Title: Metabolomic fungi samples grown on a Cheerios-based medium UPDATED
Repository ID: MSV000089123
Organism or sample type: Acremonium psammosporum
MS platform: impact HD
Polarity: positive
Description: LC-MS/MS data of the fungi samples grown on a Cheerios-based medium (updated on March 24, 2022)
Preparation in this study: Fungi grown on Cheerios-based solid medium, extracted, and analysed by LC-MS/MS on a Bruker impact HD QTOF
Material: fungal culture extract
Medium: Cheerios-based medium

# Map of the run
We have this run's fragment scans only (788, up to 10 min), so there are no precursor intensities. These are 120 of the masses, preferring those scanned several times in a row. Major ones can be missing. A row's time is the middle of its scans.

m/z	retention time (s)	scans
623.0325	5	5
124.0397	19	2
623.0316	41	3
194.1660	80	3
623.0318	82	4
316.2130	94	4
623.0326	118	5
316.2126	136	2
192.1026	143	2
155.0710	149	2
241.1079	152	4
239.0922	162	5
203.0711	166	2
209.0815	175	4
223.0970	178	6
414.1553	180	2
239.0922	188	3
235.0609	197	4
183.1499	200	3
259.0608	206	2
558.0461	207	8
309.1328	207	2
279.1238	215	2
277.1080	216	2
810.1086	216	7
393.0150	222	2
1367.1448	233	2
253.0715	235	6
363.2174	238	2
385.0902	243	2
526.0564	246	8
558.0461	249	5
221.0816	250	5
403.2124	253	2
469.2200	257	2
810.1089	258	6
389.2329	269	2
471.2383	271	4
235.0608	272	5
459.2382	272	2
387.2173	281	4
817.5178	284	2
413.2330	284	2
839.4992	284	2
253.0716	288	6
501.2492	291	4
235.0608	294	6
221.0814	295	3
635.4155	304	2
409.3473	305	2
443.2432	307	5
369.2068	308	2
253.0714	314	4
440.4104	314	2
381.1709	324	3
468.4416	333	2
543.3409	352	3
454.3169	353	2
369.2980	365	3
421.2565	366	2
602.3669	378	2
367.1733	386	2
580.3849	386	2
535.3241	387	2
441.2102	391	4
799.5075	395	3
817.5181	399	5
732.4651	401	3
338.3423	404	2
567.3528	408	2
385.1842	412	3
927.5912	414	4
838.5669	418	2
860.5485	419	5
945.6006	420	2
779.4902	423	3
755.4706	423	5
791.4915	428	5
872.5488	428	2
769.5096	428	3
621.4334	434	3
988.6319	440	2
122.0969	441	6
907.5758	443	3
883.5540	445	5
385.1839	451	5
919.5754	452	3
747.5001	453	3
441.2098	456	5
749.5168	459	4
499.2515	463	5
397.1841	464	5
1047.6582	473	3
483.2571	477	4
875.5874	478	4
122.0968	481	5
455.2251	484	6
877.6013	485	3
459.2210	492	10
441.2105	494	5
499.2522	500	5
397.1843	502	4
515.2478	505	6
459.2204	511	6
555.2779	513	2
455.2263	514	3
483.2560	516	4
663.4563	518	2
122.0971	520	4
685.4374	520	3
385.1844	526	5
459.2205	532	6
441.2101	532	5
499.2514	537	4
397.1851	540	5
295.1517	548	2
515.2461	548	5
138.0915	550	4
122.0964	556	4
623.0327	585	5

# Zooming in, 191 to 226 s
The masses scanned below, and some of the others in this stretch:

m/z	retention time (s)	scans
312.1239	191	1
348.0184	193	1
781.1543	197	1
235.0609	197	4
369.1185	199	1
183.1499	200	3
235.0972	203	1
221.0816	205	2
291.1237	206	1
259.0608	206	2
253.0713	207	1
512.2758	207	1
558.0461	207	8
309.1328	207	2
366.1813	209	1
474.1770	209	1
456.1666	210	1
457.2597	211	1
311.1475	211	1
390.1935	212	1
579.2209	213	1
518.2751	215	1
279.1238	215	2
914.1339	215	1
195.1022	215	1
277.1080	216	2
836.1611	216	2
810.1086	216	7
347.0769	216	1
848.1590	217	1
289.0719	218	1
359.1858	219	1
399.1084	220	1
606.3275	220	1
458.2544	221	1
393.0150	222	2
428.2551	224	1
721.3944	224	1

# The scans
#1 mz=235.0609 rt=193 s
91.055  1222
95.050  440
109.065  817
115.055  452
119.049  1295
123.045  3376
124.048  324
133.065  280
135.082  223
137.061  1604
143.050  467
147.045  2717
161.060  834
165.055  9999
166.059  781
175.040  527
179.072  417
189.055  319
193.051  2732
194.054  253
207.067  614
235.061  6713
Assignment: Likely formula C12H10O5 ([M+H]+, ion C12H11O5+).
Peak assignments:
- 235.061 C12H11O5+ precursor
- 193.051 C10H9O4+ (C2H2O lost)
- 175.040 C10H7O3+ (C2H4O2 lost)
- 165.055 C9H9O3+ (C3H2O2 lost)
- 161.060 C10H9O2+ (C2H2O3 lost)
- 147.045 C9H7O2+ (C3H4O3 lost)
- 143.050 C10H7O+ (C2H4O4 lost)
- 137.061 C8H9O2+ (C4H2O3 lost)
- 119.049 C8H7O+
- 115.055 C9H7+
- 95.050 C6H7O+
- 91.055 C7H7+
Chance of each structure for C12H10O5 [M+H]+:
- Phloroglucide, Oc1cc(O)cc(-c2c(O)cc(O)cc2O)c1 (0.06)
- 6-[(3,5-dihydroxyphenyl)methyl]-4-hydroxypyran-2-one, O=c1cc(O)cc(Cc2cc(O)cc(O)c2)o1 (0.04)
- O=C1CCc2c(cc(O)c3c2OC(=O)CC3)O1 (0.04)
- none of these (0.86)

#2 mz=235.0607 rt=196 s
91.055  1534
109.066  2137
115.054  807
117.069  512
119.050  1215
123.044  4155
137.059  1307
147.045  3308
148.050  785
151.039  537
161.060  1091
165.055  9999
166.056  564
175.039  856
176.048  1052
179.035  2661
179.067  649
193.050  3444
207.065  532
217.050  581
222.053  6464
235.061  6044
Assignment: Ion formula C12H11O5+; adduct and structure open.
Peak assignments:
- 235.061 C12H11O5+ precursor
- 222.053 C11H10O5+•
- 217.050 C12H9O4+ (H2O lost)
- 207.065 C11H11O4+ (CO lost)
- 193.050 C10H9O4+ (C2H2O lost)
- 179.035 C9H7O4+ (C3H4O lost)
- 176.048 C10H8O3+•
- 175.039 C10H7O3+ (C2H4O2 lost)
- 165.055 C9H9O3+ (C3H2O2 lost)
- 161.060 C10H9O2+ (C2H2O3 lost)
- 151.039 C8H7O3+ (C4H4O2 lost)
- 147.045 C9H7O2+ (C3H4O3 lost)
- 119.050 C8H7O+
- 117.069 C9H9+
- 115.054 C9H7+
- 91.055 C7H7+
Chance of each structure for C12H10O5 [M+H]+:
- Phloroglucide, Oc1cc(O)cc(-c2c(O)cc(O)cc2O)c1 (0.06)
- 6-[(3,5-dihydroxyphenyl)methyl]-4-hydroxypyran-2-one, O=c1cc(O)cc(Cc2cc(O)cc(O)c2)o1 (0.04)
- O=C1CCc2c(cc(O)c3c2OC(=O)CC3)O1 (0.04)
- none of these (0.86)

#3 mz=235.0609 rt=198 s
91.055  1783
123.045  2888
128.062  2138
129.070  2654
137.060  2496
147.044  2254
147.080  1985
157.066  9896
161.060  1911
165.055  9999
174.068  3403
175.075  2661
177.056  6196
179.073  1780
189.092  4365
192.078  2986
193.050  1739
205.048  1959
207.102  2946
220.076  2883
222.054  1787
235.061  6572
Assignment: Likely formula C12H10O5 ([M+H]+, ion C12H11O5+).
Peak assignments:
- 235.061 C12H11O5+ precursor
- 222.054 C11H10O5+•
- 193.050 C10H9O4+ (C2H2O lost)
- 177.056 C10H9O3+ (C2H2O2 lost)
- 174.068 C11H10O2+•
- 165.055 C9H9O3+ (C3H2O2 lost)
- 161.060 C10H9O2+ (C2H2O3 lost)
- 157.066 C11H9O+ (CH2O4 lost)
- 147.080 C10H11O+ (C2O4 lost)
- 147.044 C9H7O2+ (C3H4O3 lost)
- 137.060 C8H9O2+ (C4H2O3 lost)
- 129.070 C10H9+
- 128.062 C10H8+•
- 91.055 C7H7+

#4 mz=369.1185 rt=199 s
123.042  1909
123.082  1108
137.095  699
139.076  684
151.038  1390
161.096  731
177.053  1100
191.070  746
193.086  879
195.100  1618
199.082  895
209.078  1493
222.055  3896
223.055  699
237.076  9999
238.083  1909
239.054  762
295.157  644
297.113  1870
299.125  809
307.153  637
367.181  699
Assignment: Likely formula C17H20O9 ([M+H]+, ion C17H21O9+).

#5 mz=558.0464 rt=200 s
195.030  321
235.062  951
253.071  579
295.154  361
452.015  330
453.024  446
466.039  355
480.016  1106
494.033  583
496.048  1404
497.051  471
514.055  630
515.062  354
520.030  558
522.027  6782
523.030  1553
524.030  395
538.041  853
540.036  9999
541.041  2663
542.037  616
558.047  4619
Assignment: The ion is best explained as C21H10F2N7O10+.
Peak assignments:
- 558.047 C21H10F2N7O10+ precursor
- 514.055 C20H10F2N7O8+ (CO2 lost)

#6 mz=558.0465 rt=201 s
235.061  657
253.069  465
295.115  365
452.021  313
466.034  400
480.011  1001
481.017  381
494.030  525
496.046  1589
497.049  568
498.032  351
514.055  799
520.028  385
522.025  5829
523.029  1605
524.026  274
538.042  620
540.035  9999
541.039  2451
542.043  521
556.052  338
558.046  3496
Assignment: Level 4: C16H14FN9O9P2 | [M+H]+.
Peak assignments:
- 558.046 C16H15FN9O9P2+ precursor
- 540.035 C16H13FN9O8P2+ (H2O lost)
- 538.042 C16H14N9O9P2+ (HF lost)
- 522.025 C16H11FN9O7P2+ (2 H2O lost)
- 514.055 C15H15FN9O7P2+ (CO2 lost)
- 496.046 C15H13FN9O6P2+ (CH2O3 lost)
- 494.030 C15H11FN9O6P2+ (CH2O2 + H2O lost)

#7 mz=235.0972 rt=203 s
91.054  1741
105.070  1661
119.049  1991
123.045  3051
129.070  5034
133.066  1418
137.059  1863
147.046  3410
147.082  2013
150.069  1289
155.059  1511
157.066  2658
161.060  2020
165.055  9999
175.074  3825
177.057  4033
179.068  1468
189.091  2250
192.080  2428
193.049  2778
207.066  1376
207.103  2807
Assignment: Ion formula C13H15O4+; adduct and structure open.
Peak assignments:
- 207.066 C11H11O4+ (C2H4 lost)
- 189.091 C12H13O2+ (CH2O2 lost)
- 165.055 C9H9O3+ (C4H6O lost)
- 161.060 C10H9O2+ (C3H6O2 lost)
- 150.069 C9H10O2+•
- 147.082 C10H11O+ (C3H4O3 lost)
- 129.070 C10H9+
- 119.049 C8H7O+
- 105.070 C8H9+
- 91.054 C7H7+
Chance of each structure for C13H14O4 [M+H]+:
- CC(=O)c1cc2c(cc1O)OC1C(C)COC21 (0.07)
- 12-Hydroxy-2,3-dihydroeuparin, C=C(CO)C1Cc2cc(C(C)=O)c(O)cc2O1 (0.04)
- none of these (0.89)

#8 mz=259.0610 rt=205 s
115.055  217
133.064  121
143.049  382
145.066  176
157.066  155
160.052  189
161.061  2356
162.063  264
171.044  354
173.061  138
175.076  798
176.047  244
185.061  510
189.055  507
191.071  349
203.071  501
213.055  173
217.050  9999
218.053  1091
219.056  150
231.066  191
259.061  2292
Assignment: Ion formula C14H11O5+; adduct and structure open.
Peak assignments:
- 259.061 C14H11O5+ precursor
- 217.050 C12H9O4+ (C2H2O lost)
- 203.071 C12H11O3+ (C2O2 lost)
- 189.055 C11H9O3+ (C3H2O2 lost)
- 185.061 C12H9O2+ (C2H2O3 lost)
- 175.076 C11H11O2+ (C3O3 lost)
- 161.061 C10H9O2+ (C4H2O3 lost)

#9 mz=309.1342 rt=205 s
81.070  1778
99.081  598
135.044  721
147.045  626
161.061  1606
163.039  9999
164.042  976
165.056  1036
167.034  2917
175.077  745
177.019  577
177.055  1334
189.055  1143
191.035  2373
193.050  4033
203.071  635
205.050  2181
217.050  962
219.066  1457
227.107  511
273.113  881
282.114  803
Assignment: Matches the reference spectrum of 5,13,15-trihydroxy-9-methyl-10-oxabicyclo[10.4.0]hexadeca-1(12),13,15-triene-3,11-dione. Formula C16H20O6, ion [M+H]+, structure c1c(O)cc2c(c1O)C(=O)OC(C)CCCC(O)CC(=O)C2.
Peak assignments:
- 273.113 C16H17O4+ (2 H2O lost)
- 219.066 C12H11O4+ (C4H10O2 lost)
- 205.050 C11H9O4+
- 203.071 C12H11O3+
- 193.050 C10H9O4+
- 191.035 C10H7O4+
- 189.055 C11H9O3+
- 177.055 C10H9O3+
- 177.019 C9H5O4+
- 175.077 C11H11O2+
- 167.034 C8H7O4+
- 163.039 C9H7O3+
- 161.061 C10H9O2+
- 147.045 C9H7O2+
- 135.044 C8H7O2+
- 81.070 C6H9+

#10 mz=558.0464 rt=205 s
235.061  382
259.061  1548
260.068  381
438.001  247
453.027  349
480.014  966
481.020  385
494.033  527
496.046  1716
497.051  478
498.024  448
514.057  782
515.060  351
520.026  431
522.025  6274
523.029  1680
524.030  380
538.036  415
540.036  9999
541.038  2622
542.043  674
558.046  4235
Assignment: The ion is best explained as C21H10F2N7O10+.
Peak assignments:
- 558.046 C21H10F2N7O10+ precursor
- 514.057 C20H10F2N7O8+ (CO2 lost)

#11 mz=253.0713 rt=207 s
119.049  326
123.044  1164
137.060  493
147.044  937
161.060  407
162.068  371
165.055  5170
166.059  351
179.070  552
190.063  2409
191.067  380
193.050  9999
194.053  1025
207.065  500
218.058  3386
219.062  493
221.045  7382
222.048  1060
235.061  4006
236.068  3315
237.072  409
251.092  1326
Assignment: Likely formula C12H12O6 ([M+H]+, ion C12H13O6+).
Peak assignments:
- 236.068 C12H12O5+•
- 235.061 C12H11O5+ (H2O lost)
- 221.045 C11H9O5+ (CH4O lost)
- 218.058 C12H10O4+•
- 207.065 C11H11O4+ (CH2O2 lost)
- 193.050 C10H9O4+ (C2H4O2 lost)
- 190.063 C11H10O3+•
- 179.070 C10H11O3+ (C2H2O3 lost)
- 165.055 C9H9O3+ (C3H4O3 lost)
- 161.060 C10H9O2+ (C2H4O4 lost)
- 147.044 C9H7O2+
- 137.060 C8H9O2+

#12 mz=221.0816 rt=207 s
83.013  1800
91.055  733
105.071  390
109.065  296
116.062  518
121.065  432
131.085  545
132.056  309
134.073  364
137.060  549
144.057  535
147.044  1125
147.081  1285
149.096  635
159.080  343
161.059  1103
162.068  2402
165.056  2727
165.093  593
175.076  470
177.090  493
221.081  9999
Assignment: Likely formula C12H12O4 ([M+H]+, ion C12H13O4+).
Peak assignments:
- 221.081 C12H13O4+ precursor
- 175.076 C11H11O2+ (CH2O2 lost)
- 165.056 C9H9O3+ (C3H4O lost)
- 162.068 C10H10O2+•
- 159.080 C11H11O+ (CH2O3 lost)
- 149.096 C10H13O+ (C2O3 lost)
- 147.081 C10H11O+ (C2H2O3 lost)
- 147.044 C9H7O2+ (C3H6O2 lost)
- 144.057 C10H8O+•
- 137.060 C8H9O2+ (C4H4O2 lost)
- 134.073 C9H10O+•
- 131.085 C10H11+ (C2H2O4 lost)
- 121.065 C8H9O+
- 116.062 C9H8+•
- 109.065 C7H9O+
- 105.071 C8H9+
- 91.055 C7H7+
- 83.013 C4H3O2+

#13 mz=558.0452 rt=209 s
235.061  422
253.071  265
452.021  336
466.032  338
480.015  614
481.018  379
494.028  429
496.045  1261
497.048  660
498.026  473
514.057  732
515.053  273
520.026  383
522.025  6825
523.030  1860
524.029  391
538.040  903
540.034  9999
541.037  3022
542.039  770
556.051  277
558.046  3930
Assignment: Neutral losses: H2O to 540.034, 2 H2O to 522.025.

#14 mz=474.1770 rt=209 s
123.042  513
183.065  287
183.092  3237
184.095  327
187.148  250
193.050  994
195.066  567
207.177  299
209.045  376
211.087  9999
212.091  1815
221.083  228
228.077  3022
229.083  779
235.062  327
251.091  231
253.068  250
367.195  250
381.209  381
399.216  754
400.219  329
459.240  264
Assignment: Likely formula C25H23N5O5 ([M+H]+, ion C25H24N5O5+).
Peak assignments:
- 229.083 C9H13N2O5+
- 228.077 C12H10N3O2+
- 211.087 C13H11N2O+
- 195.066 C10H11O4+
- 193.050 C10H9O4+
- 183.092 C12H11N2+
Chance of each structure for C25H23N5O5 [M+H]+:
- Fumiquinazoline L, CC1(O)NC(=O)C(CC2(O)c3ccccc3N3C(=O)C4(CC4)NC32)n2c1nc1ccccc1c2=O (0.19)
- none of these (0.81)

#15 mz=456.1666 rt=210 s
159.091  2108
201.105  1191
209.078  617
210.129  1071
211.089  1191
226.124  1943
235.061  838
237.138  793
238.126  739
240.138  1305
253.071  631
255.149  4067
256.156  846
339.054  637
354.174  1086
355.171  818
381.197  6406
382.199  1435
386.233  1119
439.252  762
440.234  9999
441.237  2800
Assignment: Ion formula C25H22N5O4+; adduct and structure open. This scan alone may not settle the call. Much of the strong signal is not assigned to this ion.

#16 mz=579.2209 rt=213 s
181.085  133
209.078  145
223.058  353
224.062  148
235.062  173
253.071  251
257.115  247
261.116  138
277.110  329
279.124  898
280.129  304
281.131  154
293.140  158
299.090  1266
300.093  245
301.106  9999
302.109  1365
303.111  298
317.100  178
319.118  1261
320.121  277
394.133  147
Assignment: Best ion formula, uncertain: C30H36NaO10+.
Peak assignments:
- 319.118 C17H19O6+
- 301.106 C15H18NaO5+
- 299.090 C15H16NaO5+
- 279.124 C15H19O5+

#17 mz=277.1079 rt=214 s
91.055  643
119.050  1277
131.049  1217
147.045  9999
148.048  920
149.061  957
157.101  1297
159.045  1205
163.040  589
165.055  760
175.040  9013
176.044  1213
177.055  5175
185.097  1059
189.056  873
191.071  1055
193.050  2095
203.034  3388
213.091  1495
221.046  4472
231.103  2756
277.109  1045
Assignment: Likely formula C15H16O5 ([M+H]+, ion C15H17O5+).
Peak assignments:
- 277.109 C15H17O5+ precursor
- 231.103 C14H15O3+ (CH2O2 lost)
- 221.046 C11H9O5+ (C4H8 lost)
- 213.091 C14H13O2+ (CH2O2 + H2O lost)
- 203.034 C11H7O4+ (C4H10O lost)
- 193.050 C10H9O4+ (C5H8O lost)
- 191.071 C11H11O3+ (C4H6O2 lost)
- 189.056 C11H9O3+ (C4H8O2 lost)
- 185.097 C13H13O+ (C2H4O4 lost)
- 177.055 C10H9O3+
- 175.040 C10H7O3+
- 165.055 C9H9O3+
- 163.040 C9H7O3+
- 159.045 C10H7O2+
- 157.101 C12H13+
- 149.061 C9H9O2+
- 147.045 C9H7O2+
- 131.049 C9H7O+
- 119.050 C8H7O+
- 91.055 C7H7+
Chance of each structure for C15H16O5 [M+H]+:
- Fuscin, CC1OC(=O)C=C2C3=C(OC(C)(C)CC3)C(=O)C(O)=C21 (0.40)
- Secofuscin, CC(C)=CCC1=C(O)C(=O)C(O)=C2C1=CC(=O)OC2C (0.05)
- none of these (0.55)

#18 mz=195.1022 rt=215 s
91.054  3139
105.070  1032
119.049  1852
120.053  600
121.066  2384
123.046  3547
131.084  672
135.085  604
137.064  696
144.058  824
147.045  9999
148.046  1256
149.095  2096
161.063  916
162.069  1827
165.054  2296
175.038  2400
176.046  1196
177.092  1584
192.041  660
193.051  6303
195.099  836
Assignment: Ion formula C11H15O3+; adduct and structure open.
Peak assignments:
- 177.092 C11H13O2+ (H2O lost)
- 162.069 C10H10O2+•
- 147.045 C9H7O2+
- 121.066 C8H9O+ (C3H6O2 lost)
- 119.049 C8H7O+ (C3H8O2 lost)
- 105.070 C8H9+ (C3H6O3 lost)
- 91.054 C7H7+

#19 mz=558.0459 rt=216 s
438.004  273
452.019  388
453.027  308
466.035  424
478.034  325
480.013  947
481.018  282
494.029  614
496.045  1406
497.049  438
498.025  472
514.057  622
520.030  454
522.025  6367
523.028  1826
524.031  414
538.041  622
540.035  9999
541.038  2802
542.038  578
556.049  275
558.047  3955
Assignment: Formula only (level 4): ion C21H10F2N7O10+; adduct uncertain.
Peak assignments:
- 558.047 C21H10F2N7O10+ precursor
- 514.057 C20H10F2N7O8+ (CO2 lost)

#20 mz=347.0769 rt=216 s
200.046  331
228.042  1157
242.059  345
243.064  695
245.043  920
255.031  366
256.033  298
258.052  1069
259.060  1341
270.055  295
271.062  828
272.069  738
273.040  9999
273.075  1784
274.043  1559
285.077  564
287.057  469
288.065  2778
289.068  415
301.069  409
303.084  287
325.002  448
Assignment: Likely formula C17H14O8 ([M+H]+, ion C17H15O8+).
Peak assignments:
- 288.065 C15H12O6+•
- 287.057 C15H11O6+ (C2H4O2 lost)
- 285.077 C16H13O5+ (CH2O3 lost)
- 273.040 C14H9O6+ (C3H6O2 lost)
- 271.062 C15H11O5+ (C2H4O3 lost)
- 259.060 C14H11O5+ (C3H4O3 lost)
- 258.052 C14H10O5+•
- 228.042 C13H8O4+•
Chance of each structure for C17H14O8 [M+H]+:
- COC(=O)C1=CC(=O)C=C(OC)C12OC(=O)c1c(O)cc(C)cc1O2 (0.14)
- none of these (0.86)

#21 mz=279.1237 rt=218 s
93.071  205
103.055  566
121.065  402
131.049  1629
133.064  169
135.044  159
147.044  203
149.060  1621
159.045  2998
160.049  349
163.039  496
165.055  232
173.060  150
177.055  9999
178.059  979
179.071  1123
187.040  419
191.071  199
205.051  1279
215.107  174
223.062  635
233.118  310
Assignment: Likely formula C15H18O5 ([M+H]+, ion C15H19O5+).
Peak assignments:
- 205.051 C11H9O4+ (C4H10O lost)
- 179.071 C10H11O3+
- 177.055 C10H9O3+
- 163.039 C9H7O3+
- 159.045 C10H7O2+
- 149.060 C9H9O2+
- 131.049 C9H7O+
- 121.065 C8H9O+
- 103.055 C8H7+

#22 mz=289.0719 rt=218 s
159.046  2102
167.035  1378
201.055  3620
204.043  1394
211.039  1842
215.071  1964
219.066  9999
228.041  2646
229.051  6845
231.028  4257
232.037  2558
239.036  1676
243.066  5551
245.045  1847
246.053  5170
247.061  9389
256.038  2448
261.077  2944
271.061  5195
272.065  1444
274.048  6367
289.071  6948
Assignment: Likely formula C15H12O6 ([M+H]+, ion C15H13O6+).
Peak assignments:
- 289.071 C15H13O6+ precursor
- 274.048 C14H10O6+•
- 271.061 C15H11O5+ (H2O lost)
- 261.077 C14H13O5+ (CO lost)
- 256.038 C14H8O5+•
- 247.061 C13H11O5+ (C2H2O lost)
- 246.053 C13H10O5+•
- 245.045 C13H9O5+ (C2H4O lost)
- 243.066 C14H11O4+ (CH2O2 lost)
- 232.037 C12H8O5+•
- 229.051 C13H9O4+ (C2H4O2 lost)
- 219.066 C12H11O4+ (C3H2O2 lost)
- 215.071 C13H11O3+ (C2H2O3 lost)
- 211.039 C13H7O3+ (C2H6O3 lost)
- 204.043 C11H8O4+•
- 201.055 C12H9O3+ (C3H4O3 lost)
- 167.035 C8H7O4+

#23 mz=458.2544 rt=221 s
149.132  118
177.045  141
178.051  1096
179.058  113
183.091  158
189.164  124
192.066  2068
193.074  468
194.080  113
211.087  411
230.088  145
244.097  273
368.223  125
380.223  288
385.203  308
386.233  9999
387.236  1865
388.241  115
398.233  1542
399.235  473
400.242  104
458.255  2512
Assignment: Likely formula C26H35NO6 ([M+H]+, ion C26H36NO6+). Class: Isoindoles and derivatives.
Peak assignments:
- 458.255 C26H36NO6+ precursor
- 398.233 C24H32NO4+ (C2H4O2 lost)
- 386.233 C23H32NO4+ (C3H4O2 lost)
- 192.066 C10H10NO3+
- 178.051 C9H8NO3+

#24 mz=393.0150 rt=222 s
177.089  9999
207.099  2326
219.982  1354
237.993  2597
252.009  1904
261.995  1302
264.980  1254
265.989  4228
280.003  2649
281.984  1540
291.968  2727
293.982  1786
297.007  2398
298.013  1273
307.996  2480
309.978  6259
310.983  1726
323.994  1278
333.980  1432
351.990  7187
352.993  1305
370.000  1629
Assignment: Likely iron adduct ion: FeC15H15NO8+.

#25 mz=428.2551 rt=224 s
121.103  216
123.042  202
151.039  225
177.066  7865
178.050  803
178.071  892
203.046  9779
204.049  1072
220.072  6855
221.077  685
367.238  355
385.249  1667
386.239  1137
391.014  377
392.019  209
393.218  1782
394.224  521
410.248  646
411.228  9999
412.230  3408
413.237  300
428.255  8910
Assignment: Likely formula C24H33N3O4 ([M+H]+, ion C24H34N3O4+).
Peak assignments:
- 428.255 C24H34N3O4+ precursor
- 411.228 C24H31N2O4+ (NH3 lost)
- 393.218 C24H29N2O3+ (H2O + NH3 lost)
- 385.249 C23H33N2O3+ (HNCO lost)
- 220.072 C10H10N3O3+
- 203.046 C10H7N2O3+
- 178.050 C9H8NO3+
- 177.066 C9H9N2O2+

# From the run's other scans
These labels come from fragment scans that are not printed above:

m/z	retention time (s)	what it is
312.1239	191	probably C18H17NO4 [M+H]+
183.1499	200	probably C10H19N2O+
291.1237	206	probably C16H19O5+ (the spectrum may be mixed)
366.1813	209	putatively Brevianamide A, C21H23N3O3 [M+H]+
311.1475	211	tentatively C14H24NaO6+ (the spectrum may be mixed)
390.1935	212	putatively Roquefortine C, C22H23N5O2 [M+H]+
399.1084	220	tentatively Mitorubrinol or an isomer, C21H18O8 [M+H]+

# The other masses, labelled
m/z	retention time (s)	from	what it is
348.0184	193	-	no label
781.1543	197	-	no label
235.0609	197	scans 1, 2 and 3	probably C12H10O5 [M+H]+
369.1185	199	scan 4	probably C17H20O9 [M+H]+
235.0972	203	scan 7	C13H15O4+
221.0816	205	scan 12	probably C12H12O4 [M+H]+
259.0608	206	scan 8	C14H11O5+
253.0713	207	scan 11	probably C12H12O6 [M+H]+
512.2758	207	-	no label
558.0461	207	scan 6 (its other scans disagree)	probably C16H14FN9O9P2 [M+H]+
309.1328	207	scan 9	putatively 5,13,15-trihydroxy-9-methyl-10-oxabicyclo[10.4.0]hexadeca-1(12),13,15-triene-3,11-dione, C16H20O6 [M+H]+
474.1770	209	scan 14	probably C25H23N5O5 [M+H]+
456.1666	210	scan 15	probably C25H22N5O4+ (the spectrum may be mixed)
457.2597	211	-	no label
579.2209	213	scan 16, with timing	probably [2M+Na]+ of the molecule that gives 279.1238 (C15H18O5)
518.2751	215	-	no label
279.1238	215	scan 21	probably C15H18O5 [M+H]+
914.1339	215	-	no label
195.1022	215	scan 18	C11H15O3+
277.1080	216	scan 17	probably C15H16O5 [M+H]+
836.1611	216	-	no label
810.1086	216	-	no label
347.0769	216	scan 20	probably C17H14O8 [M+H]+
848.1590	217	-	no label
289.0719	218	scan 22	probably C15H12O6 [M+H]+
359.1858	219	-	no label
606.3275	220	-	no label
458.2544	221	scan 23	probably C26H35NO6 [M+H]+
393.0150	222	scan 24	probably an iron adduct ion
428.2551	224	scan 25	probably C24H33N3O4 [M+H]+
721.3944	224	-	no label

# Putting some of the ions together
- At 215 s, 2 masses probably come from one molecule, C15H18O5: 279.1238 [M+H]+ and 579.2209 [2M+Na]+.